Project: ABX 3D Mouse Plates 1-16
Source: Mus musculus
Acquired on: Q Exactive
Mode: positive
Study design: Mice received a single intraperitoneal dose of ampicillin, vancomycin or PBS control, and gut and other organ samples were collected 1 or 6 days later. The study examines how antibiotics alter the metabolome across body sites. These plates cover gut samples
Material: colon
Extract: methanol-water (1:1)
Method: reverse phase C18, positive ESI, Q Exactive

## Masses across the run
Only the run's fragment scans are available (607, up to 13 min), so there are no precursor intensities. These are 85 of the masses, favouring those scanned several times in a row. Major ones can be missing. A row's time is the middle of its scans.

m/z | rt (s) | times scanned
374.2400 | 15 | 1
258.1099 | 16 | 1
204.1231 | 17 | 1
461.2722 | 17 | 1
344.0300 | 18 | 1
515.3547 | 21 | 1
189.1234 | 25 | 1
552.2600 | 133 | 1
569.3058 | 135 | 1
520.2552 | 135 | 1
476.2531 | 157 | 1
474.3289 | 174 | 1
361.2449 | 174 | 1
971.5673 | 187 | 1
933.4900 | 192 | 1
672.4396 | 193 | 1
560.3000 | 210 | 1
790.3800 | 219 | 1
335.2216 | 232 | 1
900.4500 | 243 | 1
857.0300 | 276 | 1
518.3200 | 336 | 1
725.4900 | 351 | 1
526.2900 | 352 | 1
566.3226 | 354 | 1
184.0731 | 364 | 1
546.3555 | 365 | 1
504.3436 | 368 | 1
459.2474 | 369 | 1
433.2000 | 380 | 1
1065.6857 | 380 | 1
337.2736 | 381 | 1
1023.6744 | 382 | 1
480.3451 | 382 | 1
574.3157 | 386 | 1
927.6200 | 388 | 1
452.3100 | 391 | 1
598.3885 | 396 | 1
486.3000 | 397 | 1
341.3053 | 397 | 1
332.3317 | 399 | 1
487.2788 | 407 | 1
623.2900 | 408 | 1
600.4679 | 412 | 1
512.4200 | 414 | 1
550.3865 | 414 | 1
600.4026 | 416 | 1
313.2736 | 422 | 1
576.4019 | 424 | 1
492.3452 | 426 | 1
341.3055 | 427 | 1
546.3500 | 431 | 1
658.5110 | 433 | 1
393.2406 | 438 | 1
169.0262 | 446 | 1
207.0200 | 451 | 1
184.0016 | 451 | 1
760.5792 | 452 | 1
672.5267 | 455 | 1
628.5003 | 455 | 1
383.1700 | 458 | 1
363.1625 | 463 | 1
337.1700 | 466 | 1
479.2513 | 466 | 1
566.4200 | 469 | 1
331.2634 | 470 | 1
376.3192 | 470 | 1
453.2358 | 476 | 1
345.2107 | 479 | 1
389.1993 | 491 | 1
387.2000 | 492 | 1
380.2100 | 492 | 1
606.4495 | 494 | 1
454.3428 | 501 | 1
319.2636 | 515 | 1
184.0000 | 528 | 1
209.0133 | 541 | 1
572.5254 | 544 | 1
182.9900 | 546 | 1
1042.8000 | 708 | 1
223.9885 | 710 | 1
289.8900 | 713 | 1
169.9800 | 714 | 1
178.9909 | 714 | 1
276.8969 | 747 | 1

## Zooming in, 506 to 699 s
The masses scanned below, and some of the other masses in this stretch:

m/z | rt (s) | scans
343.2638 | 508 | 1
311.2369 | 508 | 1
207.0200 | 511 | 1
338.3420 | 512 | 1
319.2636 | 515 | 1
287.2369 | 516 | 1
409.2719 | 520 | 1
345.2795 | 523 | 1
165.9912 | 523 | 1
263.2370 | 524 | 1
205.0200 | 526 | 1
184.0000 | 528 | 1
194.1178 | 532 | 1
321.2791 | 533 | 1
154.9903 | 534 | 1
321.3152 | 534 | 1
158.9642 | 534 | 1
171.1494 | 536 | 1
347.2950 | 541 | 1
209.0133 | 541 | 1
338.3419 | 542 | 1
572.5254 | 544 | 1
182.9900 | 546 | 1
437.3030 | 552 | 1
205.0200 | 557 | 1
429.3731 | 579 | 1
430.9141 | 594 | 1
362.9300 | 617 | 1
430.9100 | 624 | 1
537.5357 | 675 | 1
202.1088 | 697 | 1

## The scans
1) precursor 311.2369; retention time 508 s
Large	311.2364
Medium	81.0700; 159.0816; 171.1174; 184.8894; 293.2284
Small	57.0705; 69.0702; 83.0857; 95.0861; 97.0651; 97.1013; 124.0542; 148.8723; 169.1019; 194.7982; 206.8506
Best ion formula, uncertain: C22H31O+. (p = 0.76).
Structure candidates for C22H30O [M+H]+, most likely first: CCCC=C1CCC2C3CCc4cc(O)ccc4C3CCC12C: 0.08 | CCCCC1CCC2C3C=Cc4cc(O)ccc4C3CCC12C: 0.08 | CC1(C2CC2)CCC2C3CCc4cc(O)ccc4C3CCC21C: 0.04 | none of these: 0.80
Peak formulas, by exact mass: 57.0705 C4H9+ | 69.0702 C5H9+ | 81.0700 C6H9+ | 83.0857 C6H11+ | 95.0861 C7H11+ | 97.0651 C6H9O+ | 97.1013 C7H13+ | 159.0816 C11H11O+ | 169.1019 C13H13+ | 171.1174 C13H15+ | 311.2364 C22H31O+ (precursor)

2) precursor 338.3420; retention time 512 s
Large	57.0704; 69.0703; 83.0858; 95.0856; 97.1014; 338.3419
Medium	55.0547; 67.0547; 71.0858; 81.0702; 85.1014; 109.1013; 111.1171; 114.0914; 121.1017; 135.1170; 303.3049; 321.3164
C22H44NO+; most likely C22H43NO as [M+H]+. No structure assigned. (p = 0.94). Class: Fatty Acyls.
Peak formulas, by exact mass: 55.0547 C4H7+ | 57.0704 C4H9+ | 67.0547 C5H7+ | 69.0703 C5H9+ | 71.0858 C5H11+ | 81.0702 C6H9+ | 83.0858 C6H11+ | 85.1014 C6H13+ | 95.0856 C7H11+ | 97.1014 C7H13+ | 109.1013 C8H13+ | 111.1171 C8H15+ | 114.0914 C6H12NO+ | 121.1017 C9H13+ | 135.1170 C10H15+ | 303.3049 C22H39+ (loss of H2O + NH3) | 321.3164 C22H41O+ (loss of NH3) | 338.3419 C22H44NO+ (precursor)

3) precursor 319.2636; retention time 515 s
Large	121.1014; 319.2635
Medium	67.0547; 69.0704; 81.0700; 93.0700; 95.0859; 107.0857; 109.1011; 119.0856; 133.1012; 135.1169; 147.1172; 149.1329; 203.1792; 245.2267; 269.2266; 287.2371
The ion is C21H35O2+. (p = 1.00).
Peak formulas, by exact mass: 67.0547 C5H7+ | 69.0704 C5H9+ | 81.0700 C6H9+ | 93.0700 C7H9+ | 95.0859 C7H11+ | 107.0857 C8H11+ | 109.1011 C8H13+ | 119.0856 C9H11+ | 121.1014 C9H13+ | 133.1012 C10H13+ | 135.1169 C10H15+ | 147.1172 C11H15+ | 149.1329 C11H17+ | 203.1792 C15H23+ | 245.2267 C18H29+ (loss of C3H6O2) | 269.2266 C20H29+ | 287.2371 C20H31O+ (loss of CH4O) | 319.2635 C21H35O2+ (precursor)

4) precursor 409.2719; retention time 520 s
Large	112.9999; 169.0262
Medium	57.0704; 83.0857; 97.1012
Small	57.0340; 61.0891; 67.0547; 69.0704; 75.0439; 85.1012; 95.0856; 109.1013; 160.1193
C20H42O6P+; most likely C20H41O6P as [M+H]+. No structure assigned. (p = 0.90).
Structure candidates for C20H41O6P [M+H]+, most likely first: CCCCCCCCCCCCCCCC1OCC(COP(=O)(O)OC)O1 (in silico): 0.19 | none of these: 0.81
Peak formulas, by exact mass: 57.0340 C3H5O+ | 57.0704 C4H9+ | 69.0704 C5H9+ | 83.0857 C6H11+ | 97.1012 C7H13+ | 112.9999 CH6O4P+ | 169.0262 C4H10O5P+

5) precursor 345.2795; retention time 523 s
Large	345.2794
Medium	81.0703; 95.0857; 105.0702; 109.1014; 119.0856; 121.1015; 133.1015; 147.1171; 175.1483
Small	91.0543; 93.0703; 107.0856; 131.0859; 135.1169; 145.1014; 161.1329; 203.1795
Tentatively the lipid FA 22:4;O methyl ester (C23H38O3, [M+H-H2O]+). (p = 0.58).
Peak formulas, by exact mass: 81.0703 C6H9+ | 91.0543 C7H7+ | 93.0703 C7H9+ | 95.0857 C7H11+ | 105.0702 C8H9+ | 107.0856 C8H11+ | 109.1014 C8H13+ | 119.0856 C9H11+ | 121.1015 C9H13+ | 131.0859 C10H11+ | 133.1015 C10H13+ | 135.1169 C10H15+ | 145.1014 C11H13+ | 147.1171 C11H15+ | 161.1329 C12H17+ | 175.1483 C13H19+ | 203.1795 C15H23+ | 345.2794 C23H37O2+ (precursor)

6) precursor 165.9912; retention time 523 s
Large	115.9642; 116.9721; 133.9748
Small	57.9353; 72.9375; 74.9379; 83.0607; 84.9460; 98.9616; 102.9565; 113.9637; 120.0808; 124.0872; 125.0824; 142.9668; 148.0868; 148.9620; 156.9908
Likely inorganic or metal-containing ion. (p = 0.80)

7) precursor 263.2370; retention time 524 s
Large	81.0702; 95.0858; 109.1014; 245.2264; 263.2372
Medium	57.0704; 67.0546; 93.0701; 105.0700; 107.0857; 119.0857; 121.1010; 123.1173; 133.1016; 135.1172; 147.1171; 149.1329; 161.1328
The ion is C18H31O+. (p = 1.00). Class: Fatty Acyls.
Peak formulas, by exact mass: 57.0704 C4H9+ | 67.0546 C5H7+ | 81.0702 C6H9+ | 93.0701 C7H9+ | 95.0858 C7H11+ | 105.0700 C8H9+ | 107.0857 C8H11+ | 109.1014 C8H13+ | 119.0857 C9H11+ | 121.1010 C9H13+ | 123.1173 C9H15+ | 133.1016 C10H13+ | 135.1172 C10H15+ | 147.1171 C11H15+ | 149.1329 C11H17+ | 161.1328 C12H17+ | 245.2264 C18H29+ (loss of H2O) | 263.2372 C18H31O+ (precursor)

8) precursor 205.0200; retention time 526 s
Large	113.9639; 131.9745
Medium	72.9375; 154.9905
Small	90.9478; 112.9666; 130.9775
Likely inorganic or metal-containing ion. (p = 0.80)

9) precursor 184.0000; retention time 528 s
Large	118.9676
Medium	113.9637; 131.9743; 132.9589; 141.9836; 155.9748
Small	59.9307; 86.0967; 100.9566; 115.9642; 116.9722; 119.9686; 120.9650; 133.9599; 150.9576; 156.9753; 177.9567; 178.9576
Likely inorganic or metal-containing ion. (p = 0.80)

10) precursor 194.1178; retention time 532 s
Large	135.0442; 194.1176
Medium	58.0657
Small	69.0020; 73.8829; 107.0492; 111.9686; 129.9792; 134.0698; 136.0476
[M]+ of C11H16NO2; best candidate, uncertain: (4-carboxyphenyl)methyl-trimethylazanium, C[N+](C)(C)Cc1ccc(C(=O)O)cc1. (p = 0.58).
Structure candidates for C11H16NO2 [M]+, most likely first: (4-carboxyphenyl)methyl-trimethylazanium, C[N+](C)(C)Cc1ccc(C(=O)O)cc1: 0.58 | (3-carboxyphenyl)methyl-trimethylazanium, C[N+](C)(C)Cc1cccc(C(=O)O)c1: 0.06 | none of these: 0.36
Peak formulas, by exact mass: 58.0657 C3H8N+ | 107.0492 C7H7O+ (loss of C4H9NO) | 135.0442 C8H7O2+ (loss of C3H9N) | 194.1176 C11H16NO2+ (precursor)

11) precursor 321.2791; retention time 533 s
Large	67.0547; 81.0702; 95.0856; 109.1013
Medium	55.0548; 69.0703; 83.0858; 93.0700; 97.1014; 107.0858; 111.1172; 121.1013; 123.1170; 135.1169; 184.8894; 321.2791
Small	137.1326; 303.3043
Tentatively the lipid FA 20:2;O methyl ester (C21H38O3, [M+H-H2O]+). (p = 0.85).
Peak formulas, by exact mass: 55.0548 C4H7+ | 67.0547 C5H7+ | 69.0703 C5H9+ | 81.0702 C6H9+ | 83.0858 C6H11+ | 93.0700 C7H9+ | 95.0856 C7H11+ | 97.1014 C7H13+ | 107.0858 C8H11+ | 109.1013 C8H13+ | 111.1172 C8H15+ | 121.1013 C9H13+ | 123.1170 C9H15+ | 135.1169 C10H15+ | 137.1326 C10H17+ | 321.2791 C21H37O2+ (precursor)

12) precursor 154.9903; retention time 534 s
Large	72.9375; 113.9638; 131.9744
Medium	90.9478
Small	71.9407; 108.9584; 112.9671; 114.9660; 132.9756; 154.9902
Likely inorganic or metal-containing ion. (p = 0.80)

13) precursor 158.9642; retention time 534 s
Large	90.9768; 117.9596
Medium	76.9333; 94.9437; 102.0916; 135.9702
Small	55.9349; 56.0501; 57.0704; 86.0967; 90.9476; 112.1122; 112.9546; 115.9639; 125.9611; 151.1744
Likely salt cluster ion. (p = 0.80)

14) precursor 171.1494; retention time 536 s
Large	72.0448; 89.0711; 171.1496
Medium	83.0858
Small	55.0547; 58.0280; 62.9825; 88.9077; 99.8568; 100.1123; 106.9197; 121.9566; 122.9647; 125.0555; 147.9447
Likely 3-Cyclohexyl-1,1-dimethylurea, CN(C)C(=O)NC1CCCCC1 (C9H18N2O, [M+H]+). (p = 0.70).
Structure candidates for C9H18N2O [M+H]+, most likely first: 3-Cyclohexyl-1,1-dimethylurea, CN(C)C(=O)NC1CCCCC1: 0.70 | none of these: 0.30
Peak formulas, by exact mass: 55.0547 C4H7+ | 72.0448 C3H6NO+ (loss of C6H13N) | 83.0858 C6H11+ (piece *C1CCCCC1) | 89.0711 C3H9N2O+ (loss of C6H10) | 100.1123 C6H14N+ (piece *NC1CCCCC1) | 171.1496 C9H19N2O+ (precursor)

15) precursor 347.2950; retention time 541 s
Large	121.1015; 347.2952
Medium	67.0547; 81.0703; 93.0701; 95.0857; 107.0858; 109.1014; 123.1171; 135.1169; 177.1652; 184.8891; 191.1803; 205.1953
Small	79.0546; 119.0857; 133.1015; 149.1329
Tentatively the lipid FA 22:4 methyl ester (C23H38O2, [M+H]+). (p = 0.54).
Peak formulas, by exact mass: 67.0547 C5H7+ | 79.0546 C6H7+ | 81.0703 C6H9+ | 93.0701 C7H9+ | 95.0857 C7H11+ | 107.0858 C8H11+ | 109.1014 C8H13+ | 119.0857 C9H11+ | 121.1015 C9H13+ | 123.1171 C9H15+ | 133.1015 C10H13+ | 135.1169 C10H15+ | 149.1329 C11H17+ | 191.1803 C14H23+ | 205.1953 C15H25+ | 347.2952 C23H39O2+ (precursor)

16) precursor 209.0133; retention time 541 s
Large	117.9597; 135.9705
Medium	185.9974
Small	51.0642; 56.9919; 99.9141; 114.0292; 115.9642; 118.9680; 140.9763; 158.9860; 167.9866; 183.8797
Likely inorganic or metal-containing ion. (p = 0.80)

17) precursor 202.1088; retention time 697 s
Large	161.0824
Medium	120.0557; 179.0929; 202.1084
The ion is C10H12N5+. (p = 1.00).
Peak formulas, by exact mass: 120.0557 C6H6N3+ (loss of C4H6N2) | 161.0824 C8H9N4+ (loss of C2H3N) | 202.1084 C10H12N5+ (precursor)

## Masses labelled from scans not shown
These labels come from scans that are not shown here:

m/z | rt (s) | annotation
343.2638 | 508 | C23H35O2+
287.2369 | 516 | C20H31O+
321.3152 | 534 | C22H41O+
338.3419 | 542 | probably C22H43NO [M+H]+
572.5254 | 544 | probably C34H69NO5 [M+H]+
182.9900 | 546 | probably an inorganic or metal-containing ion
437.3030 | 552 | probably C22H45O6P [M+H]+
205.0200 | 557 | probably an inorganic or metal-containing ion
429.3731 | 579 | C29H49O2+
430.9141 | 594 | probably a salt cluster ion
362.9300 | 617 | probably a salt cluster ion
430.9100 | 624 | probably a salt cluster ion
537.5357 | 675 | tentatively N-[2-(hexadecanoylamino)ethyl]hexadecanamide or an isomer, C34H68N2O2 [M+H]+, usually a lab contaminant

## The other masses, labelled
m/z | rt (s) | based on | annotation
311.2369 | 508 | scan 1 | tentatively C22H31O+
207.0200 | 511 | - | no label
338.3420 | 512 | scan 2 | probably C22H43NO [M+H]+
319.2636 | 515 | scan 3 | C21H35O2+
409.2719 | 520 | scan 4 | probably C20H41O6P [M+H]+
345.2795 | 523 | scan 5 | tentatively FA 22:4;O methyl ester, C23H38O3 [M+H-H2O]+
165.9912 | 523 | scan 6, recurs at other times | probably an inorganic or metal-containing ion (perhaps background, or a peak's tail)
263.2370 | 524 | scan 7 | C18H31O+
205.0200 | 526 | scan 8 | probably an inorganic or metal-containing ion
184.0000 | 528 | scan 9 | probably an inorganic or metal-containing ion
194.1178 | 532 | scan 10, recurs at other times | tentatively (4-carboxyphenyl)methyl-trimethylazanium, C11H16NO2 [M]+, usually a lab contaminant (perhaps background, or a peak's tail)
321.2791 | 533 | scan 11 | tentatively FA 20:2;O methyl ester, C21H38O3 [M+H-H2O]+
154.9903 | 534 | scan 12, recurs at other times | probably an inorganic or metal-containing ion (perhaps background, or a peak's tail)
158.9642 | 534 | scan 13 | probably a salt cluster ion
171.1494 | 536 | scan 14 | likely 3-Cyclohexyl-1,1-dimethylurea, C9H18N2O [M+H]+
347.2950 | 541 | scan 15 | tentatively FA 22:4 methyl ester, C23H38O2 [M+H]+
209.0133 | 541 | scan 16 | probably an inorganic or metal-containing ion
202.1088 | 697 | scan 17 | C10H12N5+